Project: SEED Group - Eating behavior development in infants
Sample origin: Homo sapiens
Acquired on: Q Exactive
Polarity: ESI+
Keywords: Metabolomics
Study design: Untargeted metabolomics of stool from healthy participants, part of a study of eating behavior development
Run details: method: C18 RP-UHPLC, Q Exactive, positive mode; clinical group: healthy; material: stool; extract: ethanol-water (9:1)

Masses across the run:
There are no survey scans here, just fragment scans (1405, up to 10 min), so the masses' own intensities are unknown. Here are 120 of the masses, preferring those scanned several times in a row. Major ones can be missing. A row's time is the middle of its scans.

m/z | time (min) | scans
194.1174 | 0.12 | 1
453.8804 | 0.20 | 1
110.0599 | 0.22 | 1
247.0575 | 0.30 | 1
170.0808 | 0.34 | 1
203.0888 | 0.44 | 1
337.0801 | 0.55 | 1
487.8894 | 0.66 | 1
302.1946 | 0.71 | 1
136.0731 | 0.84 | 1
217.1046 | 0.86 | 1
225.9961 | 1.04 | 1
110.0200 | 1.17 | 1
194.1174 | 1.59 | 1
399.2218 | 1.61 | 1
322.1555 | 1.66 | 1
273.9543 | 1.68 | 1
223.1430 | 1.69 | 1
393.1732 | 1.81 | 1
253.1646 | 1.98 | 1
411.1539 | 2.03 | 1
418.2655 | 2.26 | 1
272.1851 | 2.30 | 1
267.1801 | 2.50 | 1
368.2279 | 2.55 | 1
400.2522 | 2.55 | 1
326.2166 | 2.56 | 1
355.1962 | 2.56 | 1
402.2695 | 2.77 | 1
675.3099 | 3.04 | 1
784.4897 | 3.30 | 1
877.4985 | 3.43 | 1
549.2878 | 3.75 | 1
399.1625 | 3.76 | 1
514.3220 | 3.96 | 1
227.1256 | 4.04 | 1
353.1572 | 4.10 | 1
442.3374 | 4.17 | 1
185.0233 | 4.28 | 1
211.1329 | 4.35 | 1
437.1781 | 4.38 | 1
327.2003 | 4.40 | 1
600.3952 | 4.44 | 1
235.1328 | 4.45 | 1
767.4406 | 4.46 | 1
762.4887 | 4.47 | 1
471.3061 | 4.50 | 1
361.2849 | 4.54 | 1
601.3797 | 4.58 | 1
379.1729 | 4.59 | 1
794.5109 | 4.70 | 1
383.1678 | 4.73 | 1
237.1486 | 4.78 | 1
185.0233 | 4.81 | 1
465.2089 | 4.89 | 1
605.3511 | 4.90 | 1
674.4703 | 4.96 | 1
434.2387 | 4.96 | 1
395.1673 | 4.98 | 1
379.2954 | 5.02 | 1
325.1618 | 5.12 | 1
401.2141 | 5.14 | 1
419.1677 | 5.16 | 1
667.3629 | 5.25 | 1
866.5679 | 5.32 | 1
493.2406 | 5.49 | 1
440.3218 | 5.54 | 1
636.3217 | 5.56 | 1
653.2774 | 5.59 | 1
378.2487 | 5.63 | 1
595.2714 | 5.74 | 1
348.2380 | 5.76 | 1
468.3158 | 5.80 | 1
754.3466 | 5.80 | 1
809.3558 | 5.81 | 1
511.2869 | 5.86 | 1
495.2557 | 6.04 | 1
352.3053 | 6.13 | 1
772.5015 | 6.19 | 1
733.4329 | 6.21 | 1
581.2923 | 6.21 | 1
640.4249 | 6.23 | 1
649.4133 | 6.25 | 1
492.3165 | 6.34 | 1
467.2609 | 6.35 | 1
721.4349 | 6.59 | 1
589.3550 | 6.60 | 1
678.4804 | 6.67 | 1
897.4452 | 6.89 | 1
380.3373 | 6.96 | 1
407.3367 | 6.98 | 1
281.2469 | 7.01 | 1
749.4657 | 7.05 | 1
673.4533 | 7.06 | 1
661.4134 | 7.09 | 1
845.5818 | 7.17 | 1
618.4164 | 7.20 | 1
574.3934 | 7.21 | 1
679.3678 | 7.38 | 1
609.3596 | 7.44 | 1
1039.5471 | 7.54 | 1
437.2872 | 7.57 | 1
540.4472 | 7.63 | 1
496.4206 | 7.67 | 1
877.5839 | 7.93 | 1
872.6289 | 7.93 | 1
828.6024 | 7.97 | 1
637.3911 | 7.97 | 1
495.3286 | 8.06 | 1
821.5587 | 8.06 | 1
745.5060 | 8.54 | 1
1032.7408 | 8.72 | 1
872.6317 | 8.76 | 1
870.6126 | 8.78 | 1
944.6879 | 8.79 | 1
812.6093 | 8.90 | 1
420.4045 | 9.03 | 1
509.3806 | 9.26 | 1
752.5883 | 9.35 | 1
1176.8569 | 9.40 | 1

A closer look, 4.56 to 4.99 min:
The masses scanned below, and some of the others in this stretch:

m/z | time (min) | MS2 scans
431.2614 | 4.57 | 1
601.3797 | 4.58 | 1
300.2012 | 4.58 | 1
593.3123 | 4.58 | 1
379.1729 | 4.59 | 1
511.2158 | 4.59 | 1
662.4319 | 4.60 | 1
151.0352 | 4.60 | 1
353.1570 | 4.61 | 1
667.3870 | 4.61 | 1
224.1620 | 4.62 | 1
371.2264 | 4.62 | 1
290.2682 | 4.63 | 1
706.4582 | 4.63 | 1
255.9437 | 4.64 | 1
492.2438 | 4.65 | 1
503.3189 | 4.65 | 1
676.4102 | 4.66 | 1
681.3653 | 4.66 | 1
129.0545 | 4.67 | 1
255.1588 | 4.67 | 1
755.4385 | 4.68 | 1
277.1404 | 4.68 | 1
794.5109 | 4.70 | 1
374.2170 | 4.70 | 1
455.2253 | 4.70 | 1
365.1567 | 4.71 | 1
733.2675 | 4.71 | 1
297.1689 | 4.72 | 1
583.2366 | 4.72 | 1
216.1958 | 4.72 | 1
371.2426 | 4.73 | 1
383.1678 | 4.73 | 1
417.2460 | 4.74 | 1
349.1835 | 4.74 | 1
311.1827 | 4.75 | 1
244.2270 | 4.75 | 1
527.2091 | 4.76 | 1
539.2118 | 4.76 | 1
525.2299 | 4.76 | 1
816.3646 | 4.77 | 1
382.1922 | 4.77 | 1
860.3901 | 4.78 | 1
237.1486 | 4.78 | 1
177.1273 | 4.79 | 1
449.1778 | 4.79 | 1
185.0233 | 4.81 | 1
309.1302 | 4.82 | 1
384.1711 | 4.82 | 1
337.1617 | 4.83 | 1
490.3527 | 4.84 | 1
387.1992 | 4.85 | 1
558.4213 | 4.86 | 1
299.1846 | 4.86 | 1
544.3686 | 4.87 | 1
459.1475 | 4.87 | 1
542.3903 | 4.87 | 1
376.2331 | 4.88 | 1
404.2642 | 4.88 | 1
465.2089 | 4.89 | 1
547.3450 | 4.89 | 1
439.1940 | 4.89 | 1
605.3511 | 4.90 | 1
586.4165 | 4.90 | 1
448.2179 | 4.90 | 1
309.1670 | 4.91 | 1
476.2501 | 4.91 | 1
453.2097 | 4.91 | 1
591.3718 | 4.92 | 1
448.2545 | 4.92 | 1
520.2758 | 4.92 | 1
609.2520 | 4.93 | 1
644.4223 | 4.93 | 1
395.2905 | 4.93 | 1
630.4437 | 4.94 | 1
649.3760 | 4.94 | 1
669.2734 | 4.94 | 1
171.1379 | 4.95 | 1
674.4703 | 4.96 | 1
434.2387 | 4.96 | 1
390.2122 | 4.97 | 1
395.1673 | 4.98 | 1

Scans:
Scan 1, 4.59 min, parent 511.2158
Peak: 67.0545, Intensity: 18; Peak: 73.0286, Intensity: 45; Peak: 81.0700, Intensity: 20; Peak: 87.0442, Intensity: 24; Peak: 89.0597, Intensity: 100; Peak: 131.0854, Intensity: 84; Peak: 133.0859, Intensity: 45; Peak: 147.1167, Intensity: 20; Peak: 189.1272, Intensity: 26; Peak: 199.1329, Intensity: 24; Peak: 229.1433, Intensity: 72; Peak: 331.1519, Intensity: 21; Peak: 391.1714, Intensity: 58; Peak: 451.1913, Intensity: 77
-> Precursor loses C6H12O6 to 331.1519. Small ions: 147.1167 C11H15+, 131.0854 C10H11+, 89.0597 C4H9O2+, 87.0442 C4H7O2+, 81.0700 C6H9+, 73.0286 C3H5O2+, 67.0545 C5H7+.

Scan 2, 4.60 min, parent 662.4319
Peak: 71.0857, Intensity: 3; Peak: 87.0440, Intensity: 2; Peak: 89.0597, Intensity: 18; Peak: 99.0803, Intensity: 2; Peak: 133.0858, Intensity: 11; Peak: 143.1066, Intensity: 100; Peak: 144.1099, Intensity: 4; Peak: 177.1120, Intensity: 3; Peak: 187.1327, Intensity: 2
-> [M+NH4]+ of C30H60O14, probably CCCCCC(=O)OCCOCCOCCOCCOCCOCCOCCOCCOCCOCCOCCOCCO. (p = 0.74). Likely class: Fatty Acyls.
Annotated peaks: 89.0597 = C4H9O2+ | 143.1066 = C8H15O2+
Chance of each structure for C30H60O14 [M+NH4]+: CCCCCC(=O)OCCOCCOCCOCCOCCOCCOCCOCCOCCOCCOCCOCCO: 0.74 | not listed: 0.26

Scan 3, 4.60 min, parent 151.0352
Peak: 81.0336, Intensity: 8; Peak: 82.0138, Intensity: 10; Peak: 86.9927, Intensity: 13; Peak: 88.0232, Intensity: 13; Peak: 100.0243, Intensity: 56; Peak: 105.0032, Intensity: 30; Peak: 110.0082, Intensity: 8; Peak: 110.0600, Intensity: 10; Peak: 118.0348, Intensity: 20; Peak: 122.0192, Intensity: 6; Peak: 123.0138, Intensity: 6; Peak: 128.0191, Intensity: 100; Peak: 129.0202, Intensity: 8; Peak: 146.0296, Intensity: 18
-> Reads as magnesium adduct ion (MgC5H7N2O2+). This scan alone may not settle the call. (p = 0.77)

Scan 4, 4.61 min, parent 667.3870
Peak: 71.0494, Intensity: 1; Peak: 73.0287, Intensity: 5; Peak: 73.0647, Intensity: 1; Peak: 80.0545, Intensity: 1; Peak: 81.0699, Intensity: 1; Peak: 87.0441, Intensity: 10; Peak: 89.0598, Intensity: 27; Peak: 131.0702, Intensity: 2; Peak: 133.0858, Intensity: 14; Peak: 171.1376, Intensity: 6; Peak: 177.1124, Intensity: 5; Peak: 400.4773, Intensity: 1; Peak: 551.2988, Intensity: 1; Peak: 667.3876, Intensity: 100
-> Comes out with scan 2, and the two masses fit one molecule, C30H60O14, as [M+NH4]+ there and [M+Na]+ here. Tentatively CCCCCC(=O)OCCOCCOCCOCCOCCOCCOCCOCCOCCOCCOCCOCCO (C30H60O14, [M+Na]+). This ion alone may not settle the call. (p = 0.70).
Annotated peaks: 73.0287 = C3H5O2+ | 73.0647 = C4H9O+ | 87.0441 = C4H7O2+ | 89.0598 = C4H9O2+ | 131.0702 = C6H11O3+ | 171.1376 = C10H19O2+ | 177.1124 = C8H17O4+ | 667.3876 = C30H60NaO14+ (precursor)

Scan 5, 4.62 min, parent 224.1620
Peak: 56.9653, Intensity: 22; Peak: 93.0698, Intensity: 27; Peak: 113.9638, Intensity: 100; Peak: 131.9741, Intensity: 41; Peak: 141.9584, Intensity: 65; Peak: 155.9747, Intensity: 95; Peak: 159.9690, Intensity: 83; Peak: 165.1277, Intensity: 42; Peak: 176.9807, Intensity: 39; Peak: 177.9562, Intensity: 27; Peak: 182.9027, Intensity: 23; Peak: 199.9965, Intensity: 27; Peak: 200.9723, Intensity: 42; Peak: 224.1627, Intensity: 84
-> The ion is C11H23NNaO2+. This ion alone may not settle the call. Much of the strong signal is not assigned to this ion.

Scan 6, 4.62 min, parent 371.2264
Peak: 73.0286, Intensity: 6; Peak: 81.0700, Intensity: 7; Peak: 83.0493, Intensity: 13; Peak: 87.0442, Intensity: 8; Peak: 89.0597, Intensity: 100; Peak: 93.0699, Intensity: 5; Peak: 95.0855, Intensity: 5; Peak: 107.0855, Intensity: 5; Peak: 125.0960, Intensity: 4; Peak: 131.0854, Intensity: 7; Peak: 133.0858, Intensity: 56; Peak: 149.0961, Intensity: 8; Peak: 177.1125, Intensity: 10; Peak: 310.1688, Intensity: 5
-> [M+H]+ of C16H34O9, probably Octaethylene glycol, OCCOCCOCCOCCOCCOCCOCCOCCO. (p = 0.87).
Annotated peaks: 73.0286 = C3H5O2+ | 81.0700 = C6H9+ | 83.0493 = C5H7O+ | 87.0442 = C4H7O2+ | 89.0597 = C4H9O2+ | 93.0699 = C7H9+ | 95.0855 = C7H11+ | 107.0855 = C8H11+ | 125.0960 = C8H13O+ | 131.0854 = C10H11+ | 149.0961 = C10H13O+ | 177.1125 = C8H17O4+
Chance of each structure for C16H34O9 [M+H]+: Octaethylene glycol, OCCOCCOCCOCCOCCOCCOCCOCCO: 0.87 | not listed: 0.13

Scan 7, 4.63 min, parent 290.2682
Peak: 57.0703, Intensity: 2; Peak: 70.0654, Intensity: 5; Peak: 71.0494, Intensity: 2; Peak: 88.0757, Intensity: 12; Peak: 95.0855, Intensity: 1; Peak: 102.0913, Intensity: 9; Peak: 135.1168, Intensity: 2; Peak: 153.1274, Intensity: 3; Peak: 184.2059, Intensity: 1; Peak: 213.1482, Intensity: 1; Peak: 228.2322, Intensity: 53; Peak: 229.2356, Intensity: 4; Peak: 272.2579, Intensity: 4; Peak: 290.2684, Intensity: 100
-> Likely 2-[decyl-[2-(2-hydroxyethoxy)ethyl]amino]ethanol, CCCCCCCCCCN(CCO)CCOCCO or a close isomer (C16H35NO3, [M+H]+). (p = 0.73). Likely class: Organonitrogen compounds.
Annotated peaks: 70.0654 = C4H8N+ | 88.0757 = C4H10NO+ | 102.0913 = C5H12NO+ | 153.1274 = C10H17O+ | 228.2322 = C14H30NO+ (loss of C2H6O2) | 272.2579 = C16H34NO2+ (loss of H2O) | 290.2684 = C16H36NO3+ (precursor)

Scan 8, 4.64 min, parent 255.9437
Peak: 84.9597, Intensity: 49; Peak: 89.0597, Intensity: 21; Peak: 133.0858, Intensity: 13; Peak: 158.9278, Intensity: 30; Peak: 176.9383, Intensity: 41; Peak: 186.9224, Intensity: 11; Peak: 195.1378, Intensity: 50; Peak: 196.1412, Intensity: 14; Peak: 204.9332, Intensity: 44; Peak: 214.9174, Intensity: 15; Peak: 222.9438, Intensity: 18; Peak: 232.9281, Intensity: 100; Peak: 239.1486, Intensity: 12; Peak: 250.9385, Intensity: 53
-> Likely inorganic or metal-containing ion. (p = 0.80)

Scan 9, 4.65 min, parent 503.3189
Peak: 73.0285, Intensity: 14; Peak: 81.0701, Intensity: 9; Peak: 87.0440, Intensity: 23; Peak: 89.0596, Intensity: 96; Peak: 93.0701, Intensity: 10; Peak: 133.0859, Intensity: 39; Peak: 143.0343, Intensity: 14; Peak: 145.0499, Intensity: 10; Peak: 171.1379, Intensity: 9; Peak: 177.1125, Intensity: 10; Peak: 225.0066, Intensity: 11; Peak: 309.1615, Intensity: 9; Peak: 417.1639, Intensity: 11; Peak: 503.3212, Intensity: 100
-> Small ions: 93.0701 C7H9+, 89.0596 C4H9O2+, 87.0440 C4H7O2+, 81.0701 C6H9+, 73.0285 C3H5O2+.

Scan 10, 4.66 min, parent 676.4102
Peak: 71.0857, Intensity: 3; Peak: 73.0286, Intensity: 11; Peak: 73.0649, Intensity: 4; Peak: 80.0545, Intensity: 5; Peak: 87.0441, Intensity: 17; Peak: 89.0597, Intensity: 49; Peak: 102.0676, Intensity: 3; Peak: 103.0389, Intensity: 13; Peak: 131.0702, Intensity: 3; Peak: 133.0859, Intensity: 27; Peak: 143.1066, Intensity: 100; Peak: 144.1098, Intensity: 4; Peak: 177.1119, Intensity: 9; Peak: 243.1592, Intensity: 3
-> [M+NH4]+ of C30H58O15, probably CCCCCC(=O)OCCOCCOCCOCCOCCOCCOCCOCCOCCOCCOCCOCC(=O)O. (p = 0.72).
Annotated peaks: 73.0286 = C3H5O2+ | 87.0441 = C4H7O2+ | 89.0597 = C4H9O2+ | 103.0389 = C4H7O3+ | 143.1066 = C8H15O2+ | 177.1119 = C8H17O4+
Chance of each structure for C30H58O15 [M+NH4]+: CCCCCC(=O)OCCOCCOCCOCCOCCOCCOCCOCCOCCOCCOCCOCC(=O)O: 0.72 | not listed: 0.28

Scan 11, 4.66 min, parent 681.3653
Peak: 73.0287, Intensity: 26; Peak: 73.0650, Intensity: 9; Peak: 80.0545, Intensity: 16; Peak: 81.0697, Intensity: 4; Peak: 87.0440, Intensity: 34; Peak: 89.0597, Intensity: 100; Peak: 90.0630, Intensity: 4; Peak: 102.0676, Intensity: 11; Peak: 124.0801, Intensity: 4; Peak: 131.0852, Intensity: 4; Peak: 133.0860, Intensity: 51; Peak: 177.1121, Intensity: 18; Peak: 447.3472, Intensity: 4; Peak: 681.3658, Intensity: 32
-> Elutes with scan 10, and the two masses fit one molecule, C30H58O15, as [M+NH4]+ there and [M+Na]+ here. Tentatively CCCCCC(=O)OCCOCCOCCOCCOCCOCCOCCOCCOCCOCCOCCOCC(=O)O (C30H58O15, [M+Na]+). (p = 0.68). Likely class: Carboxylic acids and derivatives. This ion alone may not settle the call.
Annotated peaks: 73.0287 = C3H5O2+ | 73.0650 = C4H9O+ | 81.0697 = C6H9+ | 87.0440 = C4H7O2+ | 89.0597 = C4H9O2+ | 131.0852 = C10H11+ | 177.1121 = C8H17O4+ | 447.3472 = C28H47O4+ | 681.3658 = C30H58NaO15+ (precursor)

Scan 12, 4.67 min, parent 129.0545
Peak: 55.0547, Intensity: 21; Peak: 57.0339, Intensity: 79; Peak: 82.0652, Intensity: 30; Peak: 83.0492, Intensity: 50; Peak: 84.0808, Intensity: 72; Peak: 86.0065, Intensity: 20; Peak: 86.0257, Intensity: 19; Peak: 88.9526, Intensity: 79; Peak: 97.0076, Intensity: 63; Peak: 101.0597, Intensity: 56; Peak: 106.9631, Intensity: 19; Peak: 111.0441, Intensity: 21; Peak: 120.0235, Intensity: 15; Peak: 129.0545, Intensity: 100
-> Precursor loses H2O to 111.0441, CO to 101.0597, CH2O2 to 83.0492, C2H2O3 to 55.0547. Small ions: 111.0441 C6H7O2+, 101.0597 C5H9O2+, 83.0492 C5H7O+, 57.0339 C3H5O+, 55.0547 C4H7+.

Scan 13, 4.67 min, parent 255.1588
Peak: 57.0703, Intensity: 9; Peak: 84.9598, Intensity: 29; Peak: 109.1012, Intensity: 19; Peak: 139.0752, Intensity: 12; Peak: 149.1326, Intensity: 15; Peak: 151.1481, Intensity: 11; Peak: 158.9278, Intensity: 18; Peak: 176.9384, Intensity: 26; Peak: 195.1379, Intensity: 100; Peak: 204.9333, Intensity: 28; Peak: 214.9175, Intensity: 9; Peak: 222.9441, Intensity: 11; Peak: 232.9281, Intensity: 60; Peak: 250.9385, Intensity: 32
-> C14H23O4+; most likely C14H22O4 as [M+H]+. No structure assigned. Much of the strong signal is not assigned to this ion.

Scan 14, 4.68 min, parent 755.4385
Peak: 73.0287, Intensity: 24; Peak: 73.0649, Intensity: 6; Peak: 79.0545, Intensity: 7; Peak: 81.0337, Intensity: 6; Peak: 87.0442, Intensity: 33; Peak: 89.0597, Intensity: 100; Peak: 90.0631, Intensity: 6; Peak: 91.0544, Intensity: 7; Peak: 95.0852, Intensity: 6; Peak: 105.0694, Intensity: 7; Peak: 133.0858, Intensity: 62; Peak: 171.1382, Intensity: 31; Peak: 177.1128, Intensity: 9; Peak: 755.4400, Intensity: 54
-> C34H68NaO16+; most likely C34H68O16 as [M+Na]+. No structure assigned. This ion alone may not settle the call. (p = 0.77).
Annotated peaks: 73.0287 = C3H5O2+ | 73.0649 = C4H9O+ | 79.0545 = C6H7+ | 81.0337 = C5H5O+ | 87.0442 = C4H7O2+ | 89.0597 = C4H9O2+ | 91.0544 = C7H7+ | 95.0852 = C7H11+ | 105.0694 = C8H9+ | 171.1382 = C10H19O2+ | 177.1128 = C8H17O4+ | 755.4400 = C34H68NaO16+ (precursor)

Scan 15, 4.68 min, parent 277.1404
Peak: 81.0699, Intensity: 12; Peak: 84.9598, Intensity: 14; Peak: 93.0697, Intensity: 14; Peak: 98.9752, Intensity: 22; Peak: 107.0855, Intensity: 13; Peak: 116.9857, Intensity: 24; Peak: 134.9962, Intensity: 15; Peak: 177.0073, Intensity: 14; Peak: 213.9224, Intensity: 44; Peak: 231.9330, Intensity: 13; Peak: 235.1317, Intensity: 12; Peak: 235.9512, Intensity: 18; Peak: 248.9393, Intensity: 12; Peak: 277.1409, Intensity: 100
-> Comes out with scan 13, and the two masses fit one molecule, C14H22O4, as [M+H]+ there and [M+Na]+ here. The ion is then C14H22NaO4+.

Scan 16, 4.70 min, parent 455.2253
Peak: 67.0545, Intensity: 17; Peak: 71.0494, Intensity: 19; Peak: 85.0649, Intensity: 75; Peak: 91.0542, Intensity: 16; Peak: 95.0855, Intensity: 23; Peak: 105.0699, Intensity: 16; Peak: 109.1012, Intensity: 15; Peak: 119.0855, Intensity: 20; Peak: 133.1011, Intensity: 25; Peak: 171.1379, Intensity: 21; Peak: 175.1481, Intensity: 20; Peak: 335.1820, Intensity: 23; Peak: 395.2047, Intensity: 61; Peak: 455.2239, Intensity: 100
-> C21H36NaO9+; most likely C21H36O9 as [M+Na]+. No structure assigned. (p = 0.78).
Annotated peaks: 67.0545 = C5H7+ | 71.0494 = C4H7O+ | 85.0649 = C5H9O+ | 91.0542 = C7H7+ | 95.0855 = C7H11+ | 105.0699 = C8H9+ | 109.1012 = C8H13+ | 119.0855 = C9H11+ | 171.1379 = C10H19O2+ | 175.1481 = C13H19+ | 335.1820 = C17H28NaO5+ | 395.2047 = C19H32NaO7+ (loss of C2H4O2) | 455.2239 = C21H36NaO9+ (precursor)

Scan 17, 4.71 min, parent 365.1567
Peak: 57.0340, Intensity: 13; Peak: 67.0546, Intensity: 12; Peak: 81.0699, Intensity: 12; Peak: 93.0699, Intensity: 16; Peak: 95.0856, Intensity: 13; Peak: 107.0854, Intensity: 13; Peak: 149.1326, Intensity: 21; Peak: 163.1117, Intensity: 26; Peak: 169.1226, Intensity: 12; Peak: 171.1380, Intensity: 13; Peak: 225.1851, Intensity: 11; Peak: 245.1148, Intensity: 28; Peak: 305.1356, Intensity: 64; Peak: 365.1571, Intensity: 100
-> Precursor loses C2H4O2 to 305.1356. Small ions: 171.1380 C10H19O2+, 169.1226 C10H17O2+, 163.1117 C11H15O+, 149.1326 C11H17+, 107.0854 C8H11+, 95.0856 C7H11+, 93.0699 C7H9+, 81.0699 C6H9+, 67.0546 C5H7+, 57.0340 C3H5O+.

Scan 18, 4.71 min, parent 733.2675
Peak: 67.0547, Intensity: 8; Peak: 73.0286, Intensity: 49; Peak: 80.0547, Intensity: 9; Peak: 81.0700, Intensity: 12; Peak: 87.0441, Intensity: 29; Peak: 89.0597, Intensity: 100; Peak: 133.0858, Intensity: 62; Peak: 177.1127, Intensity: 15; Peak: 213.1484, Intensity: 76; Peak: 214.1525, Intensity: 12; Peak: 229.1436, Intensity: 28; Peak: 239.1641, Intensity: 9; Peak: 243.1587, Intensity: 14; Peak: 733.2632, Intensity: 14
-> C34H46NaO16+; most likely C34H46O16 as [M+Na]+. No structure assigned. This ion alone may not settle the call. (p = 0.71).
Annotated peaks: 67.0547 = C5H7+ | 73.0286 = C3H5O2+ | 81.0700 = C6H9+ | 87.0441 = C4H7O2+ | 89.0597 = C4H9O2+ | 177.1127 = C8H17O4+ | 213.1484 = C12H21O3+ | 229.1436 = C12H21O4+ | 239.1641 = C14H23O3+ | 243.1587 = C13H23O4+ | 733.2632 = C34H46NaO16+ (precursor)

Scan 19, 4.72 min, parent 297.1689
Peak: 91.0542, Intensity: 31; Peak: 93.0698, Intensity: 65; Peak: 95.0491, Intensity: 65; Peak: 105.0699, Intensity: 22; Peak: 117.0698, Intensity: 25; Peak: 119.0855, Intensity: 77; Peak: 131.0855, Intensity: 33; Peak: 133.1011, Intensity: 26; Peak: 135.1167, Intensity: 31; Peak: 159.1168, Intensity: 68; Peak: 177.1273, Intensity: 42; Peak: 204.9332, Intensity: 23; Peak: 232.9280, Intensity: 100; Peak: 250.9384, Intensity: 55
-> Precursor loses C6H10O5 to 135.1167. Small ions: 159.1168 C12H15+, 135.1167 C10H15+, 131.0855 C10H11+, 119.0855 C9H11+, 117.0698 C9H9+, 105.0699 C8H9+, 95.0491 C6H7O+, 93.0698 C7H9+, 91.0542 C7H7+.

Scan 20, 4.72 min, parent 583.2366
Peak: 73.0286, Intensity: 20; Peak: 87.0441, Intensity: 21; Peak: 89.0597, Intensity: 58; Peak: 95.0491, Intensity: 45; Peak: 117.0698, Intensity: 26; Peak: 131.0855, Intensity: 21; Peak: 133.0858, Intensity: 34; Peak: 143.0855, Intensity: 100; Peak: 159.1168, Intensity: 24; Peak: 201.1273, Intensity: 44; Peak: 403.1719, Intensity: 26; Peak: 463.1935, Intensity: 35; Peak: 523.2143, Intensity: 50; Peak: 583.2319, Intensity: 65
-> Precursor loses C2H4O2 to 523.2143, C6H12O6 to 403.1719. Small ions: 159.1168 C12H15+, 143.0855 C11H11+, 131.0855 C10H11+, 117.0698 C9H9+, 95.0491 C6H7O+, 89.0597 C4H9O2+, 87.0441 C4H7O2+, 73.0286 C3H5O2+. Candidate ion formulas, none certain: C26H40NaO13+, score 0.22.

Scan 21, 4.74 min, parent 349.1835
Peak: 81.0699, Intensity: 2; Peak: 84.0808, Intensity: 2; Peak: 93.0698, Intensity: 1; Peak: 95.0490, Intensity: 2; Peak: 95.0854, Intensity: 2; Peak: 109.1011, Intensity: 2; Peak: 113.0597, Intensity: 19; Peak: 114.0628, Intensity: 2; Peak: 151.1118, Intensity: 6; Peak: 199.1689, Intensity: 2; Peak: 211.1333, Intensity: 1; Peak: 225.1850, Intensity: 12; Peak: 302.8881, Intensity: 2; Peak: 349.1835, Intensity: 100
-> [M+Na]+ of C14H30O8, probably heptaethylene glycol, OCCOCCOCCOCCOCCOCCOCCO. (p = 0.85). Likely class: Organooxygen compounds. This ion alone may not settle the call.
Annotated peaks: 81.0699 = C6H9+ | 93.0698 = C7H9+ | 95.0490 = C6H7O+ | 95.0854 = C7H11+ | 109.1011 = C8H13+ | 113.0597 = C6H9O2+ | 151.1118 = C10H15O+ | 199.1689 = C12H23O2+ | 211.1333 = C12H19O3+ | 349.1835 = C14H30NaO8+ (precursor)

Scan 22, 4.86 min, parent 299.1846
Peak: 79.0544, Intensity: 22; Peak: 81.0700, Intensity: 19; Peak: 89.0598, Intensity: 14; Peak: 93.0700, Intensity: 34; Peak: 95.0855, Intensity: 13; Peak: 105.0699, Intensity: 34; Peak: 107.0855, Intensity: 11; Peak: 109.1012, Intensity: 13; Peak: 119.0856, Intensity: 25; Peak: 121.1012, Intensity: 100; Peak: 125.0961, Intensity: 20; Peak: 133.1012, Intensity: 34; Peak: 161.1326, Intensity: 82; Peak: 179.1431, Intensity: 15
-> C16H27O5+; most likely C16H26O5 as [M+H]+. No structure assigned. (p = 0.75).
Annotated peaks: 79.0544 = C6H7+ | 81.0700 = C6H9+ | 89.0598 = C4H9O2+ | 93.0700 = C7H9+ | 95.0855 = C7H11+ | 105.0699 = C8H9+ | 107.0855 = C8H11+ | 109.1012 = C8H13+ | 119.0856 = C9H11+ | 121.1012 = C9H13+ | 125.0961 = C8H13O+ | 161.1326 = C12H17+ | 179.1431 = C12H19O+

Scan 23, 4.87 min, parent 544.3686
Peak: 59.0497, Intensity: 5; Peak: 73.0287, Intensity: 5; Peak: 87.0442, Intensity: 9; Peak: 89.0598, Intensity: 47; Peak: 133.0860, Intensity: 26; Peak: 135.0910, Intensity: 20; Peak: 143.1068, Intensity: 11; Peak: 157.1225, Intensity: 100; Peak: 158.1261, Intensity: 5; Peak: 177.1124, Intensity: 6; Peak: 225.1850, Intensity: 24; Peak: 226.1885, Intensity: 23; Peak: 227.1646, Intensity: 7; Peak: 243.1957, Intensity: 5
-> Tentatively CCCCCCC(=O)OCCOCCOCCOCCOCCOCCOCCOCCOCCO (C25H50O11, [M+NH4]+). (p = 0.62). Likely class: Fatty Acyls.
Annotated peaks: 59.0497 = C3H7O+ | 73.0287 = C3H5O2+ | 87.0442 = C4H7O2+ | 89.0598 = C4H9O2+ | 143.1068 = C8H15O2+ | 157.1225 = C9H17O2+ | 177.1124 = C8H17O4+ | 225.1850 = C14H25O2+ | 227.1646 = C13H23O3+ | 243.1957 = C14H27O3+
Chance of each structure for C25H50O11 [M+NH4]+: CCCCCCC(=O)OCCOCCOCCOCCOCCOCCOCCOCCOCCO: 0.62 | not listed: 0.38

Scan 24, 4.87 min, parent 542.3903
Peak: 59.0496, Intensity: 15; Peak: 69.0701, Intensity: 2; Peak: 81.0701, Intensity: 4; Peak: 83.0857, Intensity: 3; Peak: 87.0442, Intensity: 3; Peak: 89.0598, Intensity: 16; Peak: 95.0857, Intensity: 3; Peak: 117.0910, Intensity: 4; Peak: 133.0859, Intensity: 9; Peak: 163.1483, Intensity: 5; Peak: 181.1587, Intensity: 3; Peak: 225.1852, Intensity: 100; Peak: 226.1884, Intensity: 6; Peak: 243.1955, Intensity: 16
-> C26H56NO10+; most likely C26H52O10 as [M+NH4]+. No structure assigned. (p = 0.87).
Annotated peaks: 59.0496 = C3H7O+ | 89.0598 = C4H9O2+ | 163.1483 = C12H19+ | 225.1852 = C14H25O2+ | 243.1955 = C14H27O3+

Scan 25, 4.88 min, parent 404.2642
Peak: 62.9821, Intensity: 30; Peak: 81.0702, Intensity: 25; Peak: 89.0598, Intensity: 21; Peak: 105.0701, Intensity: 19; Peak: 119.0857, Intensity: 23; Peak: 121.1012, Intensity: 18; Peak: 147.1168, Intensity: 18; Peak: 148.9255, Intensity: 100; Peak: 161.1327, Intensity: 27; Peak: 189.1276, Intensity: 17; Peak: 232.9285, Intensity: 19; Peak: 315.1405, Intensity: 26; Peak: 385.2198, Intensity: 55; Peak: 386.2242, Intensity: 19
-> Best ion formula, uncertain: C20H38NO7+. This scan alone may not settle the call.

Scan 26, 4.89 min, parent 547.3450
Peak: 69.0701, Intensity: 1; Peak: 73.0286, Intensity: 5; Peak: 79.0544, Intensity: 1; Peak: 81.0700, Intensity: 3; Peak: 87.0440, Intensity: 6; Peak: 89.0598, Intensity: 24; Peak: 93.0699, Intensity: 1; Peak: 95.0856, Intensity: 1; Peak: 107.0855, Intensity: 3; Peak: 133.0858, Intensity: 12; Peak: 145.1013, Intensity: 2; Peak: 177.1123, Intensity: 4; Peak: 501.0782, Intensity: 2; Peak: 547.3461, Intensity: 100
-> Elutes with scan 24, and the two masses fit one molecule, C26H52O10, as [M+NH4]+ there and [M+Na]+ here. So this ion is probably C26H52NaO10+.
Annotated peaks: 69.0701 = C5H9+ | 73.0286 = C3H5O2+ | 79.0544 = C6H7+ | 81.0700 = C6H9+ | 87.0440 = C4H7O2+ | 89.0598 = C4H9O2+ | 93.0699 = C7H9+ | 95.0856 = C7H11+ | 107.0855 = C8H11+ | 145.1013 = C11H13+ | 177.1123 = C8H17O4+ | 547.3461 = C26H52NaO10+ (precursor)

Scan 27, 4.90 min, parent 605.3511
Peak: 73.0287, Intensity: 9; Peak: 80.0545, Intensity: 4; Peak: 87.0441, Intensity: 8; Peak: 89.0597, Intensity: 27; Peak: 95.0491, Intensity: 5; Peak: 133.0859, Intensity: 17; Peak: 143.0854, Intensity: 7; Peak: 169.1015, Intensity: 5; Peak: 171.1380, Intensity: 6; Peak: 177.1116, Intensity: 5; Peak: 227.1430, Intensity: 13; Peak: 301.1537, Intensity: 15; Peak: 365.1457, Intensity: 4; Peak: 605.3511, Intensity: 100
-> Small ions: 171.1380 C10H19O2+, 169.1015 C13H13+, 143.0854 C11H11+, 95.0491 C6H7O+, 89.0597 C4H9O2+, 87.0441 C4H7O2+, 73.0287 C3H5O2+.

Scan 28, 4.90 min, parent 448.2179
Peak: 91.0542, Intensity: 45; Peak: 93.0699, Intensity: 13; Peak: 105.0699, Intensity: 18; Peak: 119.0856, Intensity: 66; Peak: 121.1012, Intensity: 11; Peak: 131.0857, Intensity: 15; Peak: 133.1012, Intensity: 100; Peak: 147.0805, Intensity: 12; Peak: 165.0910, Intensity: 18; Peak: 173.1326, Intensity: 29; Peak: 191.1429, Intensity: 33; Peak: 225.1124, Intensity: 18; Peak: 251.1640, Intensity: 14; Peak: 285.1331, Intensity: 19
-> C20H34NO10+; most likely C20H30O10 as [M+NH4]+. No structure assigned. (p = 0.81).
Annotated peaks: 91.0542 = C7H7+ | 93.0699 = C7H9+ | 105.0699 = C8H9+ | 119.0856 = C9H11+ | 121.1012 = C9H13+ | 131.0857 = C10H11+ | 147.0805 = C10H11O+ | 165.0910 = C10H13O2+ | 173.1326 = C13H17+ | 191.1429 = C13H19O+ | 225.1124 = C12H17O4+ | 251.1640 = C15H23O3+ | 285.1331 = C14H21O6+
Chance of each structure for C20H30O10 [M+NH4]+: CC(=O)OC(C)CC(CC(CC1CC(OC(C)=O)CC(=O)O1)OC(C)=O)OC(C)=O: 0.29 | CC(=O)OCC1C(COC(C)=O)C(COC(C)=O)C(COC(C)=O)C1COC(C)=O: 0.03 | not listed: 0.68

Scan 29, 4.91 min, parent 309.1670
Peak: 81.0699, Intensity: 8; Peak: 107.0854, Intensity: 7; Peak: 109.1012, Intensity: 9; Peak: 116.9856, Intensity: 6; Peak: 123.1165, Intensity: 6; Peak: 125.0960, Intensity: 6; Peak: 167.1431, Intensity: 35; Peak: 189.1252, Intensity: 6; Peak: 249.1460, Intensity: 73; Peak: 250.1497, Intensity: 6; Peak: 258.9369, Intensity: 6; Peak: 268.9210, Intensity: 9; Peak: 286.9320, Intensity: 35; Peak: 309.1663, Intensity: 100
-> Best ion formula, uncertain: C15H26NaO5+. This scan alone may not settle the call. (p = 0.71).
Annotated peaks: 81.0699 = C6H9+ | 107.0854 = C8H11+ | 109.1012 = C8H13+ | 123.1165 = C9H15+ | 125.0960 = C8H13O+ | 167.1431 = C11H19O+ | 189.1252 = C11H18NaO+ | 249.1460 = C13H22NaO3+ (loss of C2H4O2) | 309.1663 = C15H26NaO5+ (precursor)

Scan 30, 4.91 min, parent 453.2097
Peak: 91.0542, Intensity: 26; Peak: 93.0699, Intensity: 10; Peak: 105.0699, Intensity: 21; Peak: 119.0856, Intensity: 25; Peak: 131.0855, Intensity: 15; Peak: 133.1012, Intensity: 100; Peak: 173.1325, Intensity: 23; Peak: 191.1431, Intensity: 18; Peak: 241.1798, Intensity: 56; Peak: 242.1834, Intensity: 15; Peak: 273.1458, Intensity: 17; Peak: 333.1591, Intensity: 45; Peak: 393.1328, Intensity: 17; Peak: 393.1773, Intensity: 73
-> C21H34NaO9+; most likely C21H34O9 as [M+Na]+. No structure assigned. This scan alone may not settle the call. (p = 0.81).
Annotated peaks: 91.0542 = C7H7+ | 93.0699 = C7H9+ | 105.0699 = C8H9+ | 119.0856 = C9H11+ | 131.0855 = C10H11+ | 173.1325 = C13H17+ | 191.1431 = C13H19O+ | 241.1798 = C14H25O3+ | 273.1458 = C15H22NaO3+

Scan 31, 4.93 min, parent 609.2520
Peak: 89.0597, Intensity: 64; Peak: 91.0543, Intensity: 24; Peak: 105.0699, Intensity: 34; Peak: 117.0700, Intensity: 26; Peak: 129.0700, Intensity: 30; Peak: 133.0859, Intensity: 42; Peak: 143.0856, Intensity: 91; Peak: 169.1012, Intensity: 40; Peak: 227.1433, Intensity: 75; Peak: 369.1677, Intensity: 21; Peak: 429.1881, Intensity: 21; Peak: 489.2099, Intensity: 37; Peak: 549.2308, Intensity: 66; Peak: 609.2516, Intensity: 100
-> C28H42NaO13+; most likely C28H42O13 as [M+Na]+. No structure assigned. (p = 0.83).
Annotated peaks: 89.0597 = C4H9O2+ | 91.0543 = C7H7+ | 105.0699 = C8H9+ | 117.0700 = C9H9+ | 129.0700 = C10H9+ | 143.0856 = C11H11+ | 169.1012 = C13H13+ | 227.1433 = C16H19O+ | 369.1677 = C20H26NaO5+ | 429.1881 = C22H30NaO7+ | 549.2308 = C26H38NaO11+ (loss of C2H4O2) | 609.2516 = C28H42NaO13+ (precursor)

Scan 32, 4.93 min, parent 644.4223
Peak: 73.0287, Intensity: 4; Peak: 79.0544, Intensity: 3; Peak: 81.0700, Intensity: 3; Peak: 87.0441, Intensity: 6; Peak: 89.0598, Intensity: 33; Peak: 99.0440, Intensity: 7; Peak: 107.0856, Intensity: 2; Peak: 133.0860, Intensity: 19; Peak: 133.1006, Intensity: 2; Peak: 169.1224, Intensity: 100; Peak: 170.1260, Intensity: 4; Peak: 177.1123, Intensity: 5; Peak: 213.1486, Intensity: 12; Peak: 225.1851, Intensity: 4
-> C30H62NO13+; most likely C30H58O13 as [M+NH4]+. No structure assigned. (p = 0.87).
Annotated peaks: 73.0287 = C3H5O2+ | 87.0441 = C4H7O2+ | 89.0598 = C4H9O2+ | 99.0440 = C5H7O2+ | 169.1224 = C10H17O2+ | 177.1123 = C8H17O4+ | 213.1486 = C12H21O3+

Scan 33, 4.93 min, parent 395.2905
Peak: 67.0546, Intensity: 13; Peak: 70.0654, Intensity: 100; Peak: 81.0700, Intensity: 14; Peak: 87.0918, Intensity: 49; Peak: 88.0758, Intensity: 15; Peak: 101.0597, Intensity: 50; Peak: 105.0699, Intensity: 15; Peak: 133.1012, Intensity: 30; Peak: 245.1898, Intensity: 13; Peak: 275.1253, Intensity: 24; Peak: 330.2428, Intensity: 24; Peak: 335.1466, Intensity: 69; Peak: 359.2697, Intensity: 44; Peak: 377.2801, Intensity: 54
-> C22H39N2O4+; most likely C22H38N2O4 as [M+H]+. No structure assigned. (p = 0.79).
Annotated peaks: 67.0546 = C5H7+ | 70.0654 = C4H8N+ | 81.0700 = C6H9+ | 87.0918 = C4H11N2+ | 88.0758 = C4H10NO+ | 101.0597 = C5H9O2+ | 105.0699 = C8H9+ | 245.1898 = C17H25O+ | 330.2428 = C21H32NO2+ | 359.2697 = C22H35N2O2+ (loss of 2 H2O) | 377.2801 = C22H37N2O3+ (loss of H2O)

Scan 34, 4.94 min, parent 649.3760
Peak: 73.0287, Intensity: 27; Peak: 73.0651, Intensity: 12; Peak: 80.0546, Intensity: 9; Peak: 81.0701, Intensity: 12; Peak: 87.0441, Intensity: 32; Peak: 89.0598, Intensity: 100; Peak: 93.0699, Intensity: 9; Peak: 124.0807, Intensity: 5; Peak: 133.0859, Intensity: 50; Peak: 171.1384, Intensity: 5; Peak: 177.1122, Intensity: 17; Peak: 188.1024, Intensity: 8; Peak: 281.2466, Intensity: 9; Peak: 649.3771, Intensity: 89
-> Elutes with scan 32, and together they fit one molecule, C30H58O13, as [M+NH4]+ there and [M+Na]+ here. That would make the ion C30H58NaO13+.
Annotated peaks: 73.0287 = C3H5O2+ | 73.0651 = C4H9O+ | 81.0701 = C6H9+ | 87.0441 = C4H7O2+ | 89.0598 = C4H9O2+ | 93.0699 = C7H9+ | 171.1384 = C10H19O2+ | 177.1122 = C8H17O4+ | 281.2466 = C18H33O2+ | 649.3771 = C30H58NaO13+ (precursor)

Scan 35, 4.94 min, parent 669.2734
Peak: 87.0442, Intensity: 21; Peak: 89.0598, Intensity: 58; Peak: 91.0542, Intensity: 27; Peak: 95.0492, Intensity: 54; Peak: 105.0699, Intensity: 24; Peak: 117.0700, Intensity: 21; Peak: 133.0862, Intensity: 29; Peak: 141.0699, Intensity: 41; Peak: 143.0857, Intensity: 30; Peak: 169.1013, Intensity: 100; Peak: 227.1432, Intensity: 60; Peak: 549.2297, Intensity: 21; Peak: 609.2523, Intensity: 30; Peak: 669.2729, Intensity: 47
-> Best ion formula, uncertain: C30H46NaO15+. This ion alone may not settle the call. (p = 0.63).
Annotated peaks: 87.0442 = C4H7O2+ | 89.0598 = C4H9O2+ | 91.0542 = C7H7+ | 95.0492 = C6H7O+ | 105.0699 = C8H9+ | 117.0700 = C9H9+ | 141.0699 = C11H9+ | 143.0857 = C11H11+ | 169.1013 = C13H13+ | 227.1432 = C16H19O+ | 549.2297 = C26H38NaO11+ | 609.2523 = C28H42NaO13+ (loss of C2H4O2) | 669.2729 = C30H46NaO15+ (precursor)

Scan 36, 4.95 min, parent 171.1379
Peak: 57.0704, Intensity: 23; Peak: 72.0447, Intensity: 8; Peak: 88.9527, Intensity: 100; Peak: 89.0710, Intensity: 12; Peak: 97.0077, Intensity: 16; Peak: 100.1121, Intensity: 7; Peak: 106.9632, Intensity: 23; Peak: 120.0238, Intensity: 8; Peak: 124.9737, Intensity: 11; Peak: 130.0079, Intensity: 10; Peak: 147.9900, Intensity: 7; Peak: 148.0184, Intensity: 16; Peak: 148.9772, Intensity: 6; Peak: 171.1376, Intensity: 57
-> The ion is C10H19O2+. This scan alone may not settle the call. Much of the strong signal is not assigned to this ion.

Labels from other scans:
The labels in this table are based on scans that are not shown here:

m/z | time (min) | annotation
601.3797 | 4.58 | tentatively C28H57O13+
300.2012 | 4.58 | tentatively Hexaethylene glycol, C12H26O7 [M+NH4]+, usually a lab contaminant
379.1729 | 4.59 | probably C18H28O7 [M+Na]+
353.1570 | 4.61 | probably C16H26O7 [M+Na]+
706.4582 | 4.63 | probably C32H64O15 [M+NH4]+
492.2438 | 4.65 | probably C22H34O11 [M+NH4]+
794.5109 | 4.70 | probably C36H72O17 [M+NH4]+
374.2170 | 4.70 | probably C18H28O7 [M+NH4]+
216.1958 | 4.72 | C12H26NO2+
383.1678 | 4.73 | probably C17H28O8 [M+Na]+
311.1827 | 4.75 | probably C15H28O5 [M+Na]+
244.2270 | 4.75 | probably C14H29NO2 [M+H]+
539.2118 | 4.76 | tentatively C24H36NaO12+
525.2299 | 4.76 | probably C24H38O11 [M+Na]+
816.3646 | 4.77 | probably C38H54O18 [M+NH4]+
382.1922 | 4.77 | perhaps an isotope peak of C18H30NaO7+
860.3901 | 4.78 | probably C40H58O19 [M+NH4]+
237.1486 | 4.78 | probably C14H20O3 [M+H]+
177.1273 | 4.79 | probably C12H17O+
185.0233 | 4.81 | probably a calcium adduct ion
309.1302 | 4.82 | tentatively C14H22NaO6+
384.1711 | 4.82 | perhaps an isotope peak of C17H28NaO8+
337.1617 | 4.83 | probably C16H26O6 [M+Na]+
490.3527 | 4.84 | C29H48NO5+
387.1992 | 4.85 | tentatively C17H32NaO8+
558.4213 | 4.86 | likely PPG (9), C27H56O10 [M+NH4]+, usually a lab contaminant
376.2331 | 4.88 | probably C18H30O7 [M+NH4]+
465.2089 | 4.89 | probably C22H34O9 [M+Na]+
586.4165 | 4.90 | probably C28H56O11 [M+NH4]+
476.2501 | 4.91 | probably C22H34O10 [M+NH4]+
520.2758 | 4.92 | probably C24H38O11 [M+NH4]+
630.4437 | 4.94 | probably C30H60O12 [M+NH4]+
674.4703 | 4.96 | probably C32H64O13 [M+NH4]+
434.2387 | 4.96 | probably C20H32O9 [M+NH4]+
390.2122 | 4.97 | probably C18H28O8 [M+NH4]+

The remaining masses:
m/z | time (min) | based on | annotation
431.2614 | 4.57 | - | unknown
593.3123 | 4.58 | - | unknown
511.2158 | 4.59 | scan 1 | unknown
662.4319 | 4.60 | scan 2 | likely CCCCCC(=O)OCCOCCOCCOCCOCCOCCOCCOCCOCCOCCOCCOCCO, C30H60O14 [M+NH4]+, usually a lab contaminant
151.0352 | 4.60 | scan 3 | probably a magnesium adduct ion
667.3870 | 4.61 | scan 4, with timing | probably [M+Na]+ of the molecule that gives 662.4319 (C30H60O14), usually a lab contaminant
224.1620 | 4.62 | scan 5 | probably C11H23NNaO2+ (the spectrum may be mixed)
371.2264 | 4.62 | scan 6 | likely Octaethylene glycol, C16H34O9 [M+H]+, usually a lab contaminant
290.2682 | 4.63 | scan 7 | likely 2-[decyl-[2-(2-hydroxyethoxy)ethyl]amino]ethanol or an isomer, C16H35NO3 [M+H]+, usually a lab contaminant
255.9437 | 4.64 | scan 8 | probably an inorganic or metal-containing ion
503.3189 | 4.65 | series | probably a PEG-type polymer or detergent, one of a series with steps of C2H4O
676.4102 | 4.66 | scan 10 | likely CCCCCC(=O)OCCOCCOCCOCCOCCOCCOCCOCCOCCOCCOCCOCC(=O)O, C30H58O15 [M+NH4]+, usually a lab contaminant
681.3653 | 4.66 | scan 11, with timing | probably [M+Na]+ of the molecule that gives 676.4102 (C30H58O15), usually a lab contaminant
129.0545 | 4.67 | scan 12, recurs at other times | unknown (perhaps background, or a peak's tail)
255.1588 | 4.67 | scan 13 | probably C14H22O4 [M+H]+ (the spectrum may be mixed)
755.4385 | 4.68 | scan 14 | probably C34H68O16 [M+Na]+
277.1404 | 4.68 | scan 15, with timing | probably [M+Na]+ of the molecule that gives 255.1588 (C14H22O4)
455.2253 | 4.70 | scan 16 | probably C21H36O9 [M+Na]+
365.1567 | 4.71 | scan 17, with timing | probably [M+K]+ of the molecule that gives 349.1835 (likely heptaethylene glycol), usually a lab contaminant
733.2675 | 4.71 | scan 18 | probably C34H46O16 [M+Na]+
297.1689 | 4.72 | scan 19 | unknown
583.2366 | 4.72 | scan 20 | unknown
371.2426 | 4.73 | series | probably a PEG-type polymer or detergent, one of a series with steps of C2H4O
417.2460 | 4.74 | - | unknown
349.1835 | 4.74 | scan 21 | likely heptaethylene glycol, C14H30O8 [M+Na]+, usually a lab contaminant
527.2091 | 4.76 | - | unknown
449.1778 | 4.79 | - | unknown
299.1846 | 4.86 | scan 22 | probably C16H26O5 [M+H]+
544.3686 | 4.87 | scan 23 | tentatively CCCCCCC(=O)OCCOCCOCCOCCOCCOCCOCCOCCOCCO, C25H50O11 [M+NH4]+, usually a lab contaminant
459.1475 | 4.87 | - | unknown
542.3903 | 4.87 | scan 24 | probably C26H52O10 [M+NH4]+
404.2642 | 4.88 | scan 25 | tentatively C20H38NO7+
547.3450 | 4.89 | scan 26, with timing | probably [M+Na]+ of the molecule that gives 542.3903 (C26H52O10)
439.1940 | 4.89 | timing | probably [M+Na]+ of the molecule that gives 434.2387 (C20H32O9)
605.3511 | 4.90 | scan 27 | unknown
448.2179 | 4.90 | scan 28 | probably C20H30O10 [M+NH4]+
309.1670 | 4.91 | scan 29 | tentatively C15H26NaO5+
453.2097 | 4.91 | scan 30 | probably C21H34O9 [M+Na]+
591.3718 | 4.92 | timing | probably [M+Na]+ of the molecule that gives 586.4165 (C28H56O11)
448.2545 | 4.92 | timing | probably [M+NH4]+ of the molecule that gives 453.2097 (C21H34O9)
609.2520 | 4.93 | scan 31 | probably C28H42O13 [M+Na]+
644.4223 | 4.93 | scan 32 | probably C30H58O13 [M+NH4]+
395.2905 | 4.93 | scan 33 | probably C22H38N2O4 [M+H]+
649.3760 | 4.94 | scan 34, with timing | probably [M+Na]+ of the molecule that gives 644.4223 (C30H58O13)
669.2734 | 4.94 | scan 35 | tentatively C30H46NaO15+
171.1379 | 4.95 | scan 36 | probably C10H19O2+ (the spectrum may be mixed)
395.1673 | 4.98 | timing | probably [M+Na]+ of the molecule that gives 390.2122 (C18H28O8)

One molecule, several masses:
- At 4.60 min, 2 masses probably come from one molecule, likely CCCCCC(=O)OCCOCCOCCOCCOCCOCCOCCOCCOCCOCCOCCOCCO (C30H60O14), usually a lab contaminant: 662.4319 [M+NH4]+ and 667.3870 [M+Na]+.
- At 4.66 min, 2 masses probably come from one molecule, likely CCCCCC(=O)OCCOCCOCCOCCOCCOCCOCCOCCOCCOCCOCCOCC(=O)O (C30H58O15), usually a lab contaminant: 676.4102 [M+NH4]+ and 681.3653 [M+Na]+.
- At 4.67 min, 2 masses probably come from one molecule, C14H22O4: 255.1588 [M+H]+ and 277.1404 [M+Na]+.
- At 4.74 min, 2 masses probably come from one molecule, likely heptaethylene glycol (C14H30O8), usually a lab contaminant: 349.1835 [M+Na]+ and 365.1567 [M+K]+.
- At 4.87 min, 2 masses probably come from one molecule, C26H52O10: 542.3903 [M+NH4]+ and 547.3450 [M+Na]+.
- At 4.90 min, 2 masses probably come from one molecule, C28H56O11: 586.4165 [M+NH4]+ and 591.3718 [M+Na]+.
- At 4.91 min, 2 masses probably come from one molecule, C21H34O9: 453.2097 [M+Na]+ and 448.2545 [M+NH4]+.
- At 4.93 min, 2 masses probably come from one molecule, C30H58O13: 644.4223 [M+NH4]+ and 649.3760 [M+Na]+.
- At 4.96 min, 2 masses probably come from one molecule, C20H32O9: 434.2387 [M+NH4]+ and 439.1940 [M+Na]+.
- At 4.97 min, 2 masses probably come from one molecule, C18H28O8: 390.2122 [M+NH4]+ and 395.1673 [M+Na]+.